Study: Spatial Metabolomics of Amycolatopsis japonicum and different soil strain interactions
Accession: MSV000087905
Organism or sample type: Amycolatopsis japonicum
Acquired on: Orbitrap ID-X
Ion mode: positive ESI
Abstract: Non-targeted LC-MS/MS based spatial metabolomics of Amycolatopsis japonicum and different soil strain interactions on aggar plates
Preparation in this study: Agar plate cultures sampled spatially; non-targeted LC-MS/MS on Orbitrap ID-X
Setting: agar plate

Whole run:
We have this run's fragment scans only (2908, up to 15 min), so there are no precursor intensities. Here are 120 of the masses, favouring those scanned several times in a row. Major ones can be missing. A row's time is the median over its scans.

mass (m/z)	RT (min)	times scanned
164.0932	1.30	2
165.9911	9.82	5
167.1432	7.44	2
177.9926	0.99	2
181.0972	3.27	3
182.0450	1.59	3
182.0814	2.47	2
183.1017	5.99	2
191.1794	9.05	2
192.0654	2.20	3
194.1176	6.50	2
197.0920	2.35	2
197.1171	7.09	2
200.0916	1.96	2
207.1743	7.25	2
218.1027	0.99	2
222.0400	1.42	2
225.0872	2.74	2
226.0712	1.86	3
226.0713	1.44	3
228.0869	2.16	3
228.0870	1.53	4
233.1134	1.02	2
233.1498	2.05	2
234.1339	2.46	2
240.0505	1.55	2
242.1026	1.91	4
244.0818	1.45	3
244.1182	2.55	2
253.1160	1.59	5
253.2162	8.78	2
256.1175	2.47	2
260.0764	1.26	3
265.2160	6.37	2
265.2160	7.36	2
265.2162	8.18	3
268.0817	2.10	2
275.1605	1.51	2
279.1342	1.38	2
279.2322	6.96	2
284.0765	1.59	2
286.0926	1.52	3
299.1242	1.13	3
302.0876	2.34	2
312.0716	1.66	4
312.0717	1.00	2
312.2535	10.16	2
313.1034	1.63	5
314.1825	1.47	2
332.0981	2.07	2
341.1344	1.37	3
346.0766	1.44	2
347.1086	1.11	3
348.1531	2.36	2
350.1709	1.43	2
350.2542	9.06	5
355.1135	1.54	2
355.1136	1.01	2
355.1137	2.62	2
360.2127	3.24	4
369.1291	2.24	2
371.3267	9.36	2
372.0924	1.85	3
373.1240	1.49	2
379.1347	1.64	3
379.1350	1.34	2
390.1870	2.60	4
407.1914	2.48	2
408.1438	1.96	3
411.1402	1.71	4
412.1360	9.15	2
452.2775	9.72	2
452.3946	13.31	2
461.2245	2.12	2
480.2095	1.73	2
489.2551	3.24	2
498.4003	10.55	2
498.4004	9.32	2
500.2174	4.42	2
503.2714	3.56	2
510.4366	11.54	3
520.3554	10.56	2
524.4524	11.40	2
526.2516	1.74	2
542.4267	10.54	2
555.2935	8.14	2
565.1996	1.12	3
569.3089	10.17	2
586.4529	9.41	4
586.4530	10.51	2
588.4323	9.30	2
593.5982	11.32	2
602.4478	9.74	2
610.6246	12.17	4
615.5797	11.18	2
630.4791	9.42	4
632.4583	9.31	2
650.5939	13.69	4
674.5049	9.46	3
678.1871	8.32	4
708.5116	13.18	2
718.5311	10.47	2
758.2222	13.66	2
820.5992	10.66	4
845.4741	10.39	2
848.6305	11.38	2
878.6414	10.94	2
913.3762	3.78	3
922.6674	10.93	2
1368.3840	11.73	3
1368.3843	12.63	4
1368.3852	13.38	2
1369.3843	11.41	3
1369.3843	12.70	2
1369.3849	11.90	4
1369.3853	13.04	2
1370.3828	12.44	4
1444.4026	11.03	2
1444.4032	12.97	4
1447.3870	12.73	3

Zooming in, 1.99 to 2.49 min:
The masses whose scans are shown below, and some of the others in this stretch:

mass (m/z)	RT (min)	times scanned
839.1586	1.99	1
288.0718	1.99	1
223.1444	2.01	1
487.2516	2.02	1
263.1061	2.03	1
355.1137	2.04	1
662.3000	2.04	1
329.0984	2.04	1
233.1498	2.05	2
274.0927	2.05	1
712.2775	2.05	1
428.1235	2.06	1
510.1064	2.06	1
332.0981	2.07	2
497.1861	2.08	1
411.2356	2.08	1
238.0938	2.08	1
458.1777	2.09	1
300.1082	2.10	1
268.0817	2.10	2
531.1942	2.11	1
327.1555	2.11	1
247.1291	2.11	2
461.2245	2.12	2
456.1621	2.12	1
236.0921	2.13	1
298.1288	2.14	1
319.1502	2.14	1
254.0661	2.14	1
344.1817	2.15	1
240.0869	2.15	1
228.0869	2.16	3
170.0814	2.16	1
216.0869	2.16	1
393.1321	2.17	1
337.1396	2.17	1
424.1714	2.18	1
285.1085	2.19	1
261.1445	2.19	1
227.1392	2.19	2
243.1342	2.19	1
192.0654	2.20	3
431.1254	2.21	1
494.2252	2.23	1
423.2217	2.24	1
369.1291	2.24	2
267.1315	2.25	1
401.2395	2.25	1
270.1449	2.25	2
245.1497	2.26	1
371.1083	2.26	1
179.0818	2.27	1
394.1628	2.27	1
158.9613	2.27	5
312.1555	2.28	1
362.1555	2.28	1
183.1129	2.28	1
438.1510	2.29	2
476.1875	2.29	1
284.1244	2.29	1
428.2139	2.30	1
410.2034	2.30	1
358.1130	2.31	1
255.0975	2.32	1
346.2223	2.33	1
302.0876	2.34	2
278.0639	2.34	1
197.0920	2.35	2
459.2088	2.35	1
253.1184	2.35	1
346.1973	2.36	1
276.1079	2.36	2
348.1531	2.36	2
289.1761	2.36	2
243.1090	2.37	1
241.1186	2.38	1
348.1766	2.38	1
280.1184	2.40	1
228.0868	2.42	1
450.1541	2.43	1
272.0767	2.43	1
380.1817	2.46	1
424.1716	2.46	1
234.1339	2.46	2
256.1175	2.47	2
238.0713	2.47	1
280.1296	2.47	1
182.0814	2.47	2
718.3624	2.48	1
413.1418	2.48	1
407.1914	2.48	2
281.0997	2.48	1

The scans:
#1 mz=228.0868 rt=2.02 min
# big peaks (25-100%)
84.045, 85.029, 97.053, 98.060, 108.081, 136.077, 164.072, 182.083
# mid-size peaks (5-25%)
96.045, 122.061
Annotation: Composition C10H14NO5+; not identified further. (p = 1.00). Likely class: Carboxylic acids and derivatives.
Peak formulas, by exact mass:
  84.045 C4H6NO+ (loss of C6H8O4)
  85.029 C4H5O2+ (loss of C6H9NO3)
  96.045 C5H6NO+ (loss of C5H8O4)
  98.060 C5H8NO+ (loss of C5H6O4)
  108.081 C7H10N+ (loss of C3H4O5)
  122.061 C7H8NO+ (loss of C3H6O4)

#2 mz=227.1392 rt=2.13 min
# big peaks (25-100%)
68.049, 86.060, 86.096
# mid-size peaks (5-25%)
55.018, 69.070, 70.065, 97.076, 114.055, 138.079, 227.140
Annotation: Tentatively cyclo(L-Leu-L-4-Hyp), CC(C)CC1NC(=O)C2CC(O)CN2C1=O or a related isomer (C11H18N2O3, [M+H]+). (p = 0.69).
Peak formulas, by exact mass:
  55.018 C3H3O+ (loss of C8H16N2O2)
  68.049 C4H6N+ (loss of C7H13NO3)
  69.070 C5H9+ (loss of C6H10N2O3)
  70.065 C4H8N+ (loss of C7H11NO3)
  86.060 C4H8NO+ (loss of C7H11NO2)
  86.096 C5H12N+ (loss of C6H7NO3)
  97.076 C5H9N2+ (loss of C6H10O3)
  114.055 C5H8NO2+ (loss of C6H11NO)
  227.140 C11H19N2O3+ (precursor)
Chance of each structure for C11H18N2O3 [M+H]+:
  cyclo(L-Leu-L-4-Hyp), CC(C)CC1NC(=O)C2CC(O)CN2C1=O (0.41)
  CC(C)CC1NC(=O)C2C(O)CCN2C1=O (0.26)
  CCC(C)C1NC(=O)C2C(O)CCN2C1=O (0.05)
  CCC(C)C1NC(=O)C2CCC(O)N2C1=O (0.04)
  CC(C)CC1N=C(O)C2CCC(O)N2C1=O (0.03)
  not listed (0.21)

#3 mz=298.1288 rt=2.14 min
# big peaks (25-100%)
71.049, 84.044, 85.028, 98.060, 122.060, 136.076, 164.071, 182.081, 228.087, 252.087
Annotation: Ion C14H20NO6+, likely [M+H]+ of C14H19NO6; structure open. (p = 0.82).
Peak formulas, by exact mass:
  71.049 C4H7O+
  84.044 C4H6NO+
  85.028 C4H5O2+
  98.060 C5H8NO+
  122.060 C7H8NO+ (loss of C7H12O5)
  136.076 C8H10NO+ (loss of C6H10O5)
  164.071 C9H10NO2+ (loss of C5H10O4)
  182.081 C9H12NO3+ (loss of C5H8O3)
  228.087 C10H14NO5+ (loss of C4H6O)
  252.087 C12H14NO5+ (loss of C2H6O)

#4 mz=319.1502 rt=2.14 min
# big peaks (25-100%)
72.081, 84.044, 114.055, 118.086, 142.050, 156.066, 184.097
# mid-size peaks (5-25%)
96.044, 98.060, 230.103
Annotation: Ion C13H23N2O7+, likely [M+H]+ of C13H22N2O7; structure open. (p = 0.98).
Peak formulas, by exact mass:
  72.081 C4H10N+
  84.044 C4H6NO+
  96.044 C5H6NO+
  98.060 C5H8NO+
  114.055 C5H8NO2+
  118.086 C5H12NO2+
  142.050 C6H8NO3+ (loss of C7H15NO4)
  156.066 C7H10NO3+ (loss of C6H13NO4)
  184.097 C9H14NO3+ (loss of C4H9NO4)
  230.103 C10H16NO5+ (loss of C3H7NO2)

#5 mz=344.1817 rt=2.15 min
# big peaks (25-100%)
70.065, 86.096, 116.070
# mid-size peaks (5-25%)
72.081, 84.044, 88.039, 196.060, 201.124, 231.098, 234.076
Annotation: Ion C15H26N3O6+, likely [M+H]+ of C15H25N3O6; structure open. (p = 0.96).
Peak formulas, by exact mass:
  70.065 C4H8N+
  72.081 C4H10N+
  84.044 C4H6NO+
  86.096 C5H12N+
  88.039 C3H6NO2+
  116.070 C5H10NO2+
  196.060 C9H10NO4+ (loss of C6H16N2O2)
  201.124 C9H17N2O3+ (loss of C6H9NO3)
  231.098 C9H15N2O5+ (loss of C6H11NO)
  234.076 C12H12NO4+
Chance of each structure for C15H25N3O6 [M+H]+:
  Ile-Asp-Pro, CCC(C)C(N)C(=O)NC(CC(=O)O)C(=O)N1CCCC1C(=O)O (0.49)
  Leu-Asp-Pro, CC(C)CC(N)C(=O)NC(CC(=O)O)C(=O)N1CCCC1C(=O)O (0.11)
  not listed (0.40)

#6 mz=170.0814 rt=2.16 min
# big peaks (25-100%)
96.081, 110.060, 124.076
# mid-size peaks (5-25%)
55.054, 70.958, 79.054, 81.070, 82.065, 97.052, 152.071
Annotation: Composition C8H12NO3+; not identified further. May be an in-source fragment. (p = 0.99).
Peak formulas, by exact mass:
  55.054 C4H7+ (loss of C4H5NO3)
  79.054 C6H7+ (loss of C2H5NO3)
  81.070 C6H9+ (loss of C2H3NO3)
  82.065 C5H8N+ (loss of C3H4O3)
  96.081 C6H10N+ (loss of C2H2O3)
  110.060 C6H8NO+ (loss of C2H4O2)
  124.076 C7H10NO+ (loss of CH2O2)
  152.071 C8H10NO2+ (loss of H2O)

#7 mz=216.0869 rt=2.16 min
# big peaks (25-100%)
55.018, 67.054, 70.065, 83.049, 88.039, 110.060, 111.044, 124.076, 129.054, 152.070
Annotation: Ion C9H14NO5+, likely [M+H]+ of C9H13NO5; structure open. (p = 0.94).
Peak formulas, by exact mass:
  55.018 C3H3O+ (loss of C6H11NO4)
  67.054 C5H7+ (loss of C4H7NO5)
  70.065 C4H8N+ (loss of C5H6O5)
  83.049 C5H7O+ (loss of C4H7NO4)
  88.039 C3H6NO2+ (loss of C6H8O3)
  110.060 C6H8NO+ (loss of C3H6O4)
  111.044 C6H7O2+ (loss of C3H7NO3)
  124.076 C7H10NO+ (loss of C2H4O4)
  129.054 C6H9O3+ (loss of C3H5NO2)
  152.070 C8H10NO2+ (loss of CH2O2 + H2O)

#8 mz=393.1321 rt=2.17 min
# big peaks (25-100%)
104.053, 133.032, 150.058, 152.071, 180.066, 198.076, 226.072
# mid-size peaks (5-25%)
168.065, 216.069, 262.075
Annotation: Small ions: 168.065 C8H10NO3+, 152.071 C8H10NO2+. Candidate ion formulas, none certain: C15H25N2O8S+ 0.15.

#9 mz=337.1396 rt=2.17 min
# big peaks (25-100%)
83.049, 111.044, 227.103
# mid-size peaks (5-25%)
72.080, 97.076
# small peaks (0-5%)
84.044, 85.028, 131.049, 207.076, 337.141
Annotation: Best ion formula, uncertain: C16H21N2O6+. (p = 0.53).
Peak formulas, by exact mass:
  72.080 C4H10N+
  83.049 C5H7O+
  85.028 C4H5O2+
  97.076 C5H9N2+
  111.044 C6H7O2+
  227.103 C10H15N2O4+ (loss of C6H6O2)
  337.141 C16H21N2O6+ (precursor)

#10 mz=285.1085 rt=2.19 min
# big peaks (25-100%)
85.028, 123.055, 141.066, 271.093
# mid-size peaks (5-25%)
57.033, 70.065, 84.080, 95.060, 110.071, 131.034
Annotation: Neutral losses: C6H10O5 to 123.055. Candidate ion formulas, none certain: C12H17N2O6+ 0.88. The first would be C12H16N2O6 as [M+H]+. If C12H17N2O6+: assigned product ions: 271.093 C11H15N2O6+, 141.066 C6H9N2O2+, 131.034 C5H7O4+, 123.055 C6H7N2O+, 95.060 C5H7N2+, 85.028 C4H5O2+, 84.080 C5H10N+, 70.065 C4H8N+, 57.033 C3H5O+.

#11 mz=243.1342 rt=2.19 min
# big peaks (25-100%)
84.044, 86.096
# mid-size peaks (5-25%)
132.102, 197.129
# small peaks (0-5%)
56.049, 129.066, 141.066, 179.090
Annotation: Composition C11H19N2O4+; not identified further. (p = 1.00).
Peak formulas, by exact mass:
  84.044 C4H6NO+ (loss of C7H13NO3)
  86.096 C5H12N+ (loss of C6H7NO4)
  132.102 C6H14NO2+ (loss of C5H5NO2)
  197.129 C10H17N2O2+ (loss of CH2O2)

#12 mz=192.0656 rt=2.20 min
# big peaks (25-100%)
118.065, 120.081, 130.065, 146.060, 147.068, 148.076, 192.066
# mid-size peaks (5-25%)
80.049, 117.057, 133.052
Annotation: Ion C10H10NO3+, likely [M+H]+ of C10H9NO3; structure open. (p = 0.94).
Peak formulas, by exact mass:
  80.049 C5H6N+ (loss of C5H4O3)
  117.057 C8H7N+•
  118.065 C8H8N+ (loss of C2H2O3)
  120.081 C8H10N+ (loss of C2O3)
  130.065 C9H8N+ (loss of CH2O3)
  133.052 C8H7NO+•
  146.060 C9H8NO+ (loss of CH2O2)
  147.068 C9H9NO+•
  148.076 C9H10NO+ (loss of CO2)
  192.066 C10H10NO3+ (precursor)

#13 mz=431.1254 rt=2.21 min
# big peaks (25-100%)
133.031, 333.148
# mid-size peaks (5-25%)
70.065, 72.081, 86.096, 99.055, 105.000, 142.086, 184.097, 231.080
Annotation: Neutral losses: H3PO4 to 333.148. Small ions: 142.086 C7H12NO2+, 99.055 C4H7N2O+, 86.096 C5H12N+, 72.081 C4H10N+, 70.065 C4H8N+.

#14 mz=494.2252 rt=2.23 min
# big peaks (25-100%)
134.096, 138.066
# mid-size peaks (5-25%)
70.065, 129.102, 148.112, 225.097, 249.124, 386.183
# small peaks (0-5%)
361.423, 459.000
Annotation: Small ions: 148.112 C10H14N+, 138.066 C6H8N3O+, 134.096 C9H12N+, 129.102 C6H13N2O+, 70.065 C4H8N+.

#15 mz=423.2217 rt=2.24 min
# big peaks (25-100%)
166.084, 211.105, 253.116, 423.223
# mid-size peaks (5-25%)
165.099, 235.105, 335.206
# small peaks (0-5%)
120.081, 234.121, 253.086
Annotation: Ion C18H32N4NaO6+, likely [M+Na]+ of C18H32N4O6; structure open. (p = 1.00).
Peak formulas, by exact mass:
  165.099 C7H14N2NaO+
  166.084 C7H13NNaO2+
  211.105 C8H16N2NaO3+
  235.105 C10H16N2NaO3+ (loss of C8H16N2O3)
  253.116 C10H18N2NaO4+ (loss of C8H14N2O2)
  335.206 C15H28N4NaO3+ (loss of C3H4O3)
  423.223 C18H32N4NaO6+ (precursor)
Chance of each structure for C18H32N4O6 [M+Na]+:
  CC(=O)NCCCCC(NC(=O)C(CCCCNC(C)=O)NC(C)=O)C(=O)O (0.45)
  not listed (0.55)

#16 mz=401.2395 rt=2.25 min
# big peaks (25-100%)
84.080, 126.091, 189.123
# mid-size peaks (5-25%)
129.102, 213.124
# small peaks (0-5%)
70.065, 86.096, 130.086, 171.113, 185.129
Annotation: Elutes with scan 15, and together they fit one molecule, C18H32N4O6, as [M+Na]+ there and [M+H]+ here. The ion is then C18H33N4O6+.
Peak formulas, by exact mass:
  84.080 C5H10N+
  126.091 C7H12NO+
  129.102 C6H13N2O+
  189.123 C8H17N2O3+
  213.124 C10H17N2O3+ (loss of C8H16N2O3)
Chance of each structure for C18H32N4O6 [M+H]+:
  CC(=O)NCCCCC(NC(=O)C(CCCCNC(C)=O)NC(C)=O)C(=O)O (0.43)
  not listed (0.57)

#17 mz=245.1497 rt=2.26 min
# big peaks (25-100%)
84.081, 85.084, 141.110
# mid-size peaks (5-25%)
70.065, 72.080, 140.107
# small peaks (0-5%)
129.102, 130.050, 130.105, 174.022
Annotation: Ion C11H21N2O4+, likely [M+H]+ of C11H20N2O4; structure open. (p = 0.94). Likely class: Carboxylic acids and derivatives.
Peak formulas, by exact mass:
  70.065 C4H8N+ (loss of C7H13NO4)
  72.080 C4H10N+ (loss of C7H11NO4)
  84.081 C5H10N+ (loss of C6H11NO4)
  129.102 C6H13N2O+ (loss of C5H8O3)
  140.107 C8H14NO+ (loss of C3H7NO3)

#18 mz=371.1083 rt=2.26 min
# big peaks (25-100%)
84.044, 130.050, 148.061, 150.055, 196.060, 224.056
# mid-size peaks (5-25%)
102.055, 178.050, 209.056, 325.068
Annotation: Neutral losses: C6H10O5 to 209.056. Small ions: 148.061 C5H10NO4+, 130.050 C5H8NO3+, 102.055 C4H8NO2+, 84.044 C4H6NO+.

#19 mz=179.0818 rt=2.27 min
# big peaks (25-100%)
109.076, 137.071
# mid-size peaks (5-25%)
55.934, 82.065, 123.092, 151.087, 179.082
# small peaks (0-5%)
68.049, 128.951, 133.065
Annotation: Composition C9H11N2O2+; not identified further. (p = 1.00).
Peak formulas, by exact mass:
  82.065 C5H8N+ (loss of C4H3NO2)
  109.076 C6H9N2+ (loss of C3H2O2)
  123.092 C7H11N2+ (loss of C2O2)
  137.071 C7H9N2O+ (loss of C2H2O)
  151.087 C8H11N2O+ (loss of CO)
  179.082 C9H11N2O2+ (precursor)

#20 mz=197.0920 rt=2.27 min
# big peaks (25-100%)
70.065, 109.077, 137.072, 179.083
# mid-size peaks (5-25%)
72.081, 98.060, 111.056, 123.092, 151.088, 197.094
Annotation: Composition C9H13N2O3+; not identified further. (p = 0.99).
Peak formulas, by exact mass:
  70.065 C4H8N+ (loss of C5H5NO3)
  72.081 C4H10N+ (loss of C5H3NO3)
  98.060 C5H8NO+ (loss of C4H5NO2)
  109.077 C6H9N2+ (loss of C3H4O3)
  111.056 C5H7N2O+ (loss of C4H6O2)
  123.092 C7H11N2+ (loss of C2H2O3)
  197.094 C9H13N2O3+ (precursor)

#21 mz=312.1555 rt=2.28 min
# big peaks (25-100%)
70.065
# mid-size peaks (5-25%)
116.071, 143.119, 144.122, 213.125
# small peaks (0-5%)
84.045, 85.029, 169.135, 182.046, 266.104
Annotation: Ion C14H22N3O5+, likely [M+H]+ of C14H21N3O5; structure open. (p = 0.97).
Peak formulas, by exact mass:
  70.065 C4H8N+
  84.045 C4H6NO+
  116.071 C5H10NO2+ (loss of C9H12N2O3)
  213.125 C13H15N3+•
Chance of each structure for C14H21N3O5 [M+H]+:
  CC(=O)NCC(=O)N1CCCC1C(=O)N1CCCC1C(=O)O (in silico) (0.20)
  not listed (0.80)

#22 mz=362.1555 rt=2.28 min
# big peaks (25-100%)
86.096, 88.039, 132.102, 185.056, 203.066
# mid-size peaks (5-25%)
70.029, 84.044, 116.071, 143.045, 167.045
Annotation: Ion C14H24N3O8+, likely [M+H]+ of C14H23N3O8; structure open. (p = 0.94).
Peak formulas, by exact mass:
  70.029 C3H4NO+
  84.044 C4H6NO+
  86.096 C5H12N+
  88.039 C3H6NO2+
  116.071 C5H10NO2+
  132.102 C6H14NO2+
  143.045 C5H7N2O3+
  167.045 C7H7N2O3+ (loss of C7H17NO5)
  185.056 C7H9N2O4+ (loss of C7H15NO4)
  203.066 C7H11N2O5+ (loss of C7H13NO3)
Chance of each structure for C14H23N3O8 [M+H]+:
  Asp-Asp-Leu, CC(C)CC(NC(=O)C(CC(=O)O)NC(=O)C(N)CC(=O)O)C(=O)O (0.13)
  Asp-Asp-Ile, CCC(C)C(NC(=O)C(CC(=O)O)NC(=O)C(N)CC(=O)O)C(=O)O (0.13)
  not listed (0.74)

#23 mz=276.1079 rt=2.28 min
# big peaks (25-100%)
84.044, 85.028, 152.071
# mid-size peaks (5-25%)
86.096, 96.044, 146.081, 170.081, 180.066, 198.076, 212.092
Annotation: Ion C11H18NO7+, likely [M+H]+ of C11H17NO7; structure open. (p = 0.95). Likely class: Carboxylic acids and derivatives.
Peak formulas, by exact mass:
  84.044 C4H6NO+ (loss of C7H12O6)
  85.028 C4H5O2+ (loss of C7H13NO5)
  86.096 C5H12N+ (loss of C6H6O7)
  96.044 C5H6NO+ (loss of C6H12O6)
  146.081 C6H12NO3+ (loss of C5H6O4)
  152.071 C8H10NO2+ (loss of C3H8O5)
  170.081 C8H12NO3+ (loss of C3H6O4)
  180.066 C9H10NO3+
  198.076 C9H12NO4+ (loss of C2H6O3)
  212.092 C10H14NO4+ (loss of CH2O2 + H2O)

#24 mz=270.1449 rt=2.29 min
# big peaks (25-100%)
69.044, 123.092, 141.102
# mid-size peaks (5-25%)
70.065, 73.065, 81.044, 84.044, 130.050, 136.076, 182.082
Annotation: Best ion formula, uncertain: C12H20N3O4+. (p = 0.59).
Peak formulas, by exact mass:
  69.044 C3H5N2+
  70.065 C4H8N+
  73.065 C4H9O+ (loss of C8H11N3O3)
  81.044 C4H5N2+ (loss of C8H15NO4)
  84.044 C4H6NO+ (loss of C8H14N2O3)
  123.092 C7H11N2+ (loss of C5H9NO4)
  130.050 C5H8NO3+ (loss of C7H12N2O)
  136.076 C8H10NO+ (loss of C4H10N2O3)
  141.102 C7H13N2O+ (loss of C5H7NO3)
Chance of each structure for C12H19N3O4 [M+H]+:
  NC(CCC(=O)OCCCCn1ccnc1)C(=O)O (in silico) (0.11)
  not listed (0.89)

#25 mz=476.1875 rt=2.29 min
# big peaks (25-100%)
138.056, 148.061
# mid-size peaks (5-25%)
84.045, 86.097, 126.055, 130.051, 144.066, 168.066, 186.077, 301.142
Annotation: Small ions: 148.061 C6H6N5+, 126.055 C6H8NO2+, 86.097 C5H12N+, 84.045 C4H6NO+.

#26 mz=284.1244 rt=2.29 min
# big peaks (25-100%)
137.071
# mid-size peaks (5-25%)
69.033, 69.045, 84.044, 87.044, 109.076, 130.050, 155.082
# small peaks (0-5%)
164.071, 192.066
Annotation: Ion C12H18N3O5+, likely [M+H]+ of C12H17N3O5; structure open. (p = 0.98).
Peak formulas, by exact mass:
  69.033 C4H5O+
  69.045 C3H5N2+
  84.044 C4H6NO+
  87.044 C4H7O2+ (loss of C8H11N3O3)
  109.076 C6H9N2+ (loss of C6H9NO5)
  130.050 C5H8NO3+ (loss of C7H10N2O2)
  137.071 C7H9N2O+ (loss of C5H9NO4)
  155.082 C7H11N2O2+ (loss of C5H7NO3)
  164.071 C9H10NO2+ (loss of C3H8N2O3)
Chance of each structure for C12H17N3O5 [M+H]+:
  O=C(O)CCC(NC(=O)CCCn1cccn1)C(=O)O (in silico) (0.15)
  not listed (0.85)

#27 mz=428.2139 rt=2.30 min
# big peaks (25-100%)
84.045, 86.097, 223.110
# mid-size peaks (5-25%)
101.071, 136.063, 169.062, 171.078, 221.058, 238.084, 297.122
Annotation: Best ion formula, uncertain: C18H30N5O7+. Another ion of the same compound would help confirm this. (p = 0.74).
Peak formulas, by exact mass:
  84.045 C4H6NO+
  86.097 C5H12N+
  101.071 C4H9N2O+
  136.063 C7H8N2O+•
  221.058 C13H7N3O+•
  223.110 C14H13N3+•
  238.084 C12H14O5+•
  297.122 C17H17N2O3+

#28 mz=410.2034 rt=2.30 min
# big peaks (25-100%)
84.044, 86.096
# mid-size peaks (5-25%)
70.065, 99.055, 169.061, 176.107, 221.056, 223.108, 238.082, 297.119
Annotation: Small ions: 169.061 C7H9N2O3+, 99.055 C4H7N2O+, 86.096 C5H12N+, 84.044 C4H6NO+, 70.065 C4H8N+. Candidate ion formulas, none certain: C18H28N5O6+ 0.12.

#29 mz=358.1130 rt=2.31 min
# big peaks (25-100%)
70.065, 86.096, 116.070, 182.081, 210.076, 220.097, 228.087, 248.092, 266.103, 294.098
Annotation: Ion C15H20NO9+, likely [M+H]+ of C15H19NO9; structure open. (p = 0.85). Likely class: Carboxylic acids and derivatives.
Peak formulas, by exact mass:
  70.065 C4H8N+
  86.096 C5H12N+
  116.070 C5H10NO2+
  182.081 C9H12NO3+ (loss of C6H8O6)
  210.076 C10H12NO4+ (loss of C5H8O5)
  220.097 C12H14NO3+ (loss of C3H6O6)
  228.087 C10H14NO5+ (loss of C5H6O4)
  248.092 C13H14NO4+ (loss of C2H6O5)
  266.103 C13H16NO5+ (loss of C2H4O4)
  294.098 C14H16NO6+ (loss of CH2O2 + H2O)

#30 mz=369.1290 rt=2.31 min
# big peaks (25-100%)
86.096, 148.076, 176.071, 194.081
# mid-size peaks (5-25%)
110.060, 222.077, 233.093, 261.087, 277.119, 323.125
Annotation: Best ion formula, uncertain: C16H21N2O8+. (p = 0.51).
Peak formulas, by exact mass:
  86.096 C5H12N+
  110.060 C6H8NO+
  148.076 C9H10NO+
  176.071 C10H10NO2+ (loss of C6H11NO6)
  194.081 C10H12NO3+ (loss of C6H9NO5)
  261.087 C13H13N2O4+ (loss of C3H8O4)
  277.119 C14H17N2O4+ (loss of C2H4O4)

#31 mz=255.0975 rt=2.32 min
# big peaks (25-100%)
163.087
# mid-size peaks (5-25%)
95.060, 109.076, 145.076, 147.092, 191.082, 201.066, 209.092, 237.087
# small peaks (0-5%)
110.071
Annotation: Composition C11H15N2O5+; not identified further. (p = 1.00).
Peak formulas, by exact mass:
  95.060 C5H7N2+ (loss of C6H8O5)
  109.076 C6H9N2+ (loss of C5H6O5)
  145.076 C9H9N2+ (loss of C2H6O5)
  147.092 C9H11N2+ (loss of C2H4O5)
  163.087 C9H11N2O+ (loss of C2H4O4)
  191.082 C10H11N2O2+ (loss of CH2O2 + H2O)
  201.066 C11H9N2O2+ (loss of 3 H2O)
  209.092 C10H13N2O3+ (loss of CH2O2)
  237.087 C11H13N2O4+ (loss of H2O)

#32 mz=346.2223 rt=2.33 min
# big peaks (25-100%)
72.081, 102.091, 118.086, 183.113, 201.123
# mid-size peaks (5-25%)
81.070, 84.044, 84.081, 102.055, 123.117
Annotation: Ion C17H32NO6+, likely [M+H]+ of C17H31NO6; structure open. This scan alone may not settle the call. (p = 0.89).
Peak formulas, by exact mass:
  72.081 C4H10N+
  81.070 C6H9+
  84.044 C4H6NO+
  84.081 C5H10N+
  102.055 C4H8NO2+
  102.091 C5H12NO+
  118.086 C5H12NO2+
  123.117 C9H15+
Chance of each structure for C17H31NO6 [M+H]+:
  CC1(C)CC(OC(=O)CCC(=O)OCCO)CC(C)(C)N1CCO (in silico) (0.13)
  CC1(C)CC(OCCOC(=O)CCC(=O)O)CC(C)(C)N1CCO (in silico) (0.04)
  not listed (0.83)

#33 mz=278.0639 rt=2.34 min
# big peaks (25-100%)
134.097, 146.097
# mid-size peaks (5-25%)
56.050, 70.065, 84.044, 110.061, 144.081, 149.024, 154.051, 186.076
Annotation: Formula C14H12FNO2S ([M+H]+), rings plus double bonds: 9. No structure assigned.
Peak formulas, by exact mass:
  56.050 C3H6N+
  70.065 C4H8N+
  84.044 C4H6NO+ (loss of C10H7FOS)

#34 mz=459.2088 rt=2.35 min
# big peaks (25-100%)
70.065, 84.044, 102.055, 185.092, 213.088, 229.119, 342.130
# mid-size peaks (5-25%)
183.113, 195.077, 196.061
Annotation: Ion C19H31N4O9+, likely [M+H]+ of C19H30N4O9; structure open. (p = 1.00).
Peak formulas, by exact mass:
  70.065 C4H8N+
  84.044 C4H6NO+
  102.055 C4H8NO2+
  183.113 C9H15N2O2+
  185.092 C8H13N2O3+
  195.077 C9H11N2O3+
  196.061 C9H10NO4+
  213.088 C9H13N2O4+
  229.119 C10H17N2O4+
  342.130 C14H20N3O7+ (loss of C5H11NO2)
Chance of each structure for C19H30N4O9 [M+H]+:
  CC(C)C(NC(=O)C(CCC(=O)O)NC(=O)C1CCCN1C(=O)C(N)CC(=O)O)C(=O)O (in silico) (0.15)
  not listed (0.85)

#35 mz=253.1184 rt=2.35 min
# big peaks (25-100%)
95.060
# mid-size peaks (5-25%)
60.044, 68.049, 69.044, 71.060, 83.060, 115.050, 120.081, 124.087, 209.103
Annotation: Tentatively Ser-phe, NC(CO)C(=O)NC(Cc1ccccc1)C(=O)O or a related isomer (C12H16N2O4, [M+H]+). (p = 0.66). Likely class: Carboxylic acids and derivatives.
Peak formulas, by exact mass:
  60.044 C2H6NO+ (loss of C10H11NO3)
  68.049 C4H6N+ (loss of C8H11NO4)
  69.044 C3H5N2+ (loss of C9H12O4)
  71.060 C3H7N2+ (loss of C9H10O4)
  83.060 C4H7N2+ (loss of C8H10O4)
  95.060 C5H7N2+ (loss of C7H10O4)
  115.050 C4H7N2O2+ (loss of C8H10O2)
  120.081 C8H10N+ (loss of C4H7NO4)

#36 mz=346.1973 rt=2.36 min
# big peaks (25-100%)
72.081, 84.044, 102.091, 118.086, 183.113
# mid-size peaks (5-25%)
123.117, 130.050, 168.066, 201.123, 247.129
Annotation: Ion C15H28N3O6+, likely [M+H]+ of C15H27N3O6; structure open. (p = 0.98).
Peak formulas, by exact mass:
  72.081 C4H10N+
  84.044 C4H6NO+
  102.091 C5H12NO+
  118.086 C5H12NO2+
  123.117 C9H15+
  130.050 C5H8NO3+
  168.066 C8H10NO3+ (loss of C7H18N2O3)
  183.113 C9H15N2O2+ (loss of C6H13NO4)
  201.123 C9H17N2O3+ (loss of C6H11NO3)
  247.129 C10H19N2O5+ (loss of C5H9NO)

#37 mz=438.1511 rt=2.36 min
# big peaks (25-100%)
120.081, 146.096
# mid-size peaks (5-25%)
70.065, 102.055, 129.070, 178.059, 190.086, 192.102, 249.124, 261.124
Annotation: Small ions: 146.096 C10H12N+, 129.070 C10H9+, 120.081 C8H10N+, 102.055 C4H8NO2+, 70.065 C4H8N+.

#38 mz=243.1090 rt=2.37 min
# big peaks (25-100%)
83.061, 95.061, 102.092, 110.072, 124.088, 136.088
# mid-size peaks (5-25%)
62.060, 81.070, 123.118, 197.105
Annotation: Composition C9H15N4O4+; not identified further. (p = 1.00).
Peak formulas, by exact mass:
  62.060 C2H8NO+ (loss of C7H7N3O3)
  81.070 C6H9+ (loss of C3H6N4O4)
  83.061 C4H7N2+ (loss of C5H8N2O4)
  95.061 C5H7N2+ (loss of C4H8N2O4)
  102.092 C5H12NO+ (loss of C4H3N3O3)
  110.072 C5H8N3+ (loss of C4H7NO4)

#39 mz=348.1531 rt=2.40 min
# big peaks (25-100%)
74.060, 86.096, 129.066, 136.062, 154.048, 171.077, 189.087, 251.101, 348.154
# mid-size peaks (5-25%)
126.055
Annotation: Ion C15H23N3NaO5+, likely [M+Na]+ of C15H23N3O5; structure open. (p = 0.90).
Peak formulas, by exact mass:
  74.060 C3H8NO+
  86.096 C5H12N+
  126.055 C6H8NO2+
  129.066 C5H9N2O2+
  154.048 C5H9NNaO3+ (loss of C10H14N2O2)
  171.077 C7H11N2O3+ (loss of C8H12NNaO2)
  189.087 C7H13N2O4+ (loss of C8H10NNaO)
  251.101 C10H16N2NaO4+ (loss of C5H7NO)
  348.154 C15H23N3NaO5+ (precursor)
Chance of each structure for C15H23N3O5 [M+Na]+:
  O=C(O)C1CCCN1C(=O)C1CCCN1C(=O)C1CC(O)CN1 (0.17)
  CC(=O)NC(C)C(=O)N1CCCC1C(=O)N1CCCC1C(=O)O (in silico) (0.05)
  not listed (0.78)

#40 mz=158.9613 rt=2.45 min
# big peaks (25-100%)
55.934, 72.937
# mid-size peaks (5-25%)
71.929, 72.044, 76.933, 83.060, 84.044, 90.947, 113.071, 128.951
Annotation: Reads as salt cluster ion. (p = 0.80)

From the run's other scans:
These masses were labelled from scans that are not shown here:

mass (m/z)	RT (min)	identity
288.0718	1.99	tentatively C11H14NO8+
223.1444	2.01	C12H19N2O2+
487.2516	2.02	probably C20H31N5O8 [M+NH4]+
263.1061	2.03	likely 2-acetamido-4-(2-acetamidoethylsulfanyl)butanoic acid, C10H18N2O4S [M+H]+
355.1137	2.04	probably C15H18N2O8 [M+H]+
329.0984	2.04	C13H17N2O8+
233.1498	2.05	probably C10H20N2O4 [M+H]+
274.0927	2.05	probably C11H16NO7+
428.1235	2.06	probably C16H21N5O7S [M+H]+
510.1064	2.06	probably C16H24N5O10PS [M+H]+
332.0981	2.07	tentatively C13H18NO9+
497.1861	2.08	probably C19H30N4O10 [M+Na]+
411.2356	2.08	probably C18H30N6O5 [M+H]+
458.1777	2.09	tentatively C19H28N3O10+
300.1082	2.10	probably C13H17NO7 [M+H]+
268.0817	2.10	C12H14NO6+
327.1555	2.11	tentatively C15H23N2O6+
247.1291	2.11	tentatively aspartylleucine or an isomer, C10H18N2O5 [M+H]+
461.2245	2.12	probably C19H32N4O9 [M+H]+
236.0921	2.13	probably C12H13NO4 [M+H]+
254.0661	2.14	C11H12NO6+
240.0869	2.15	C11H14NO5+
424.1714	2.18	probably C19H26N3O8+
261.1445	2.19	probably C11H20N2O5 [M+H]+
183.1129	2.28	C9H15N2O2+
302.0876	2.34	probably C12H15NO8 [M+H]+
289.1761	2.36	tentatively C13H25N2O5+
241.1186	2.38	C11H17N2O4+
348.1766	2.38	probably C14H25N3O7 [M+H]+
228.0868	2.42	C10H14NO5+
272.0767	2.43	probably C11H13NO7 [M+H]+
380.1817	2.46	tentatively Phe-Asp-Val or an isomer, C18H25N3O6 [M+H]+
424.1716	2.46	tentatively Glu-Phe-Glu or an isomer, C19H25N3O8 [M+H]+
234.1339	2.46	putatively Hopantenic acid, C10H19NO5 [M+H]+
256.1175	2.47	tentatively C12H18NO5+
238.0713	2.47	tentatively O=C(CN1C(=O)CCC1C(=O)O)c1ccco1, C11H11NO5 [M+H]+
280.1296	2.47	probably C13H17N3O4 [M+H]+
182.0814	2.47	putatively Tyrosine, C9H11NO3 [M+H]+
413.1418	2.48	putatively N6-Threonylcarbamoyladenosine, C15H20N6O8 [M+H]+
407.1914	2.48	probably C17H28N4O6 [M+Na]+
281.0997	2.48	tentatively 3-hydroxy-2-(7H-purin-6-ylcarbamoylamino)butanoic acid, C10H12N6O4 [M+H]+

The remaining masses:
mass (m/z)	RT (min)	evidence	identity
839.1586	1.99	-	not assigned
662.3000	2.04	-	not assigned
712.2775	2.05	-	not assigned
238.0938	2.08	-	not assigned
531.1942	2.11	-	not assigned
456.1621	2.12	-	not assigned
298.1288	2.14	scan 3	probably C14H19NO6 [M+H]+
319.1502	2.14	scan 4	probably C13H22N2O7 [M+H]+
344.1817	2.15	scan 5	probably C15H25N3O6 [M+H]+
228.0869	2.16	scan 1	C10H14NO5+
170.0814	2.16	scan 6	C8H12NO3+
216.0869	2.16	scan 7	probably C9H13NO5 [M+H]+
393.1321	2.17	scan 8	not assigned
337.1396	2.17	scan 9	tentatively C16H21N2O6+
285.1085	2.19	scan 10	not assigned
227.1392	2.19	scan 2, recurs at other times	tentatively cyclo(L-Leu-L-4-Hyp) or an isomer, C11H18N2O3 [M+H]+ (perhaps background, or a peak's tail)
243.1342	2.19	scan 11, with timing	probably [M+H-H2O]+ of the molecule that gives 261.1445 (C11H20N2O5)
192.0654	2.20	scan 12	probably C10H9NO3 [M+H]+
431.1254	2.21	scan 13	not assigned
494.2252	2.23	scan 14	not assigned
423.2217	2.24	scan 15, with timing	probably [M+Na]+ of the molecule that gives 401.2395 (C18H32N4O6)
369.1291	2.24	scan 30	tentatively C16H21N2O8+
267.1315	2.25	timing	probably [M+Na]+ of the molecule that gives 245.1497 (C11H20N2O4)
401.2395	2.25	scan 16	probably C18H32N4O6 [M+H]+
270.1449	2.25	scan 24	tentatively C12H20N3O4+
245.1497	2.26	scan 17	probably C11H20N2O4 [M+H]+
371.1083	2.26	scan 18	not assigned
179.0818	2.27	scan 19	C9H11N2O2+
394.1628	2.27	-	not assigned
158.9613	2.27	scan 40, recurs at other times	probably a salt cluster ion (perhaps background, or a peak's tail)
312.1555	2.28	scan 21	probably C14H21N3O5 [M+H]+
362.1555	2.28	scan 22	probably C14H23N3O8 [M+H]+
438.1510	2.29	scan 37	not assigned
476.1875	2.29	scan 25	not assigned
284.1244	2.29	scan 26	probably C12H17N3O5 [M+H]+
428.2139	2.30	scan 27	tentatively C18H30N5O7+
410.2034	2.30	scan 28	not assigned
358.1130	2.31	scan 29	probably C15H19NO9 [M+H]+
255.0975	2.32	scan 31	C11H15N2O5+
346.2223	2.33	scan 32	probably C17H31NO6 [M+H]+
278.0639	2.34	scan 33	probably C14H12FNO2S [M+H]+
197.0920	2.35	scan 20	C9H13N2O3+
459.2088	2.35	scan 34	probably C19H30N4O9 [M+H]+
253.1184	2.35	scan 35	tentatively Ser-phe or an isomer, C12H16N2O4 [M+H]+
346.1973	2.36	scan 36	probably C15H27N3O6 [M+H]+
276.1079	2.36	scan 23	probably C11H17NO7 [M+H]+
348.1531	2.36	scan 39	probably C15H23N3O5 [M+Na]+
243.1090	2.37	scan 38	C9H15N4O4+
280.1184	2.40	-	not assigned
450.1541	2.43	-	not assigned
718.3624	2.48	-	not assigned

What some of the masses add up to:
- At 2.19 min, 2 masses probably come from one molecule, C11H20N2O5: 261.1445 [M+H]+ and 243.1342 [M+H-H2O]+.
- At 2.25 min, 2 masses probably come from one molecule, C18H32N4O6: 401.2395 [M+H]+ and 423.2217 [M+Na]+.
- At 2.26 min, 2 masses probably come from one molecule, C11H20N2O4: 245.1497 [M+H]+ and 267.1315 [M+Na]+.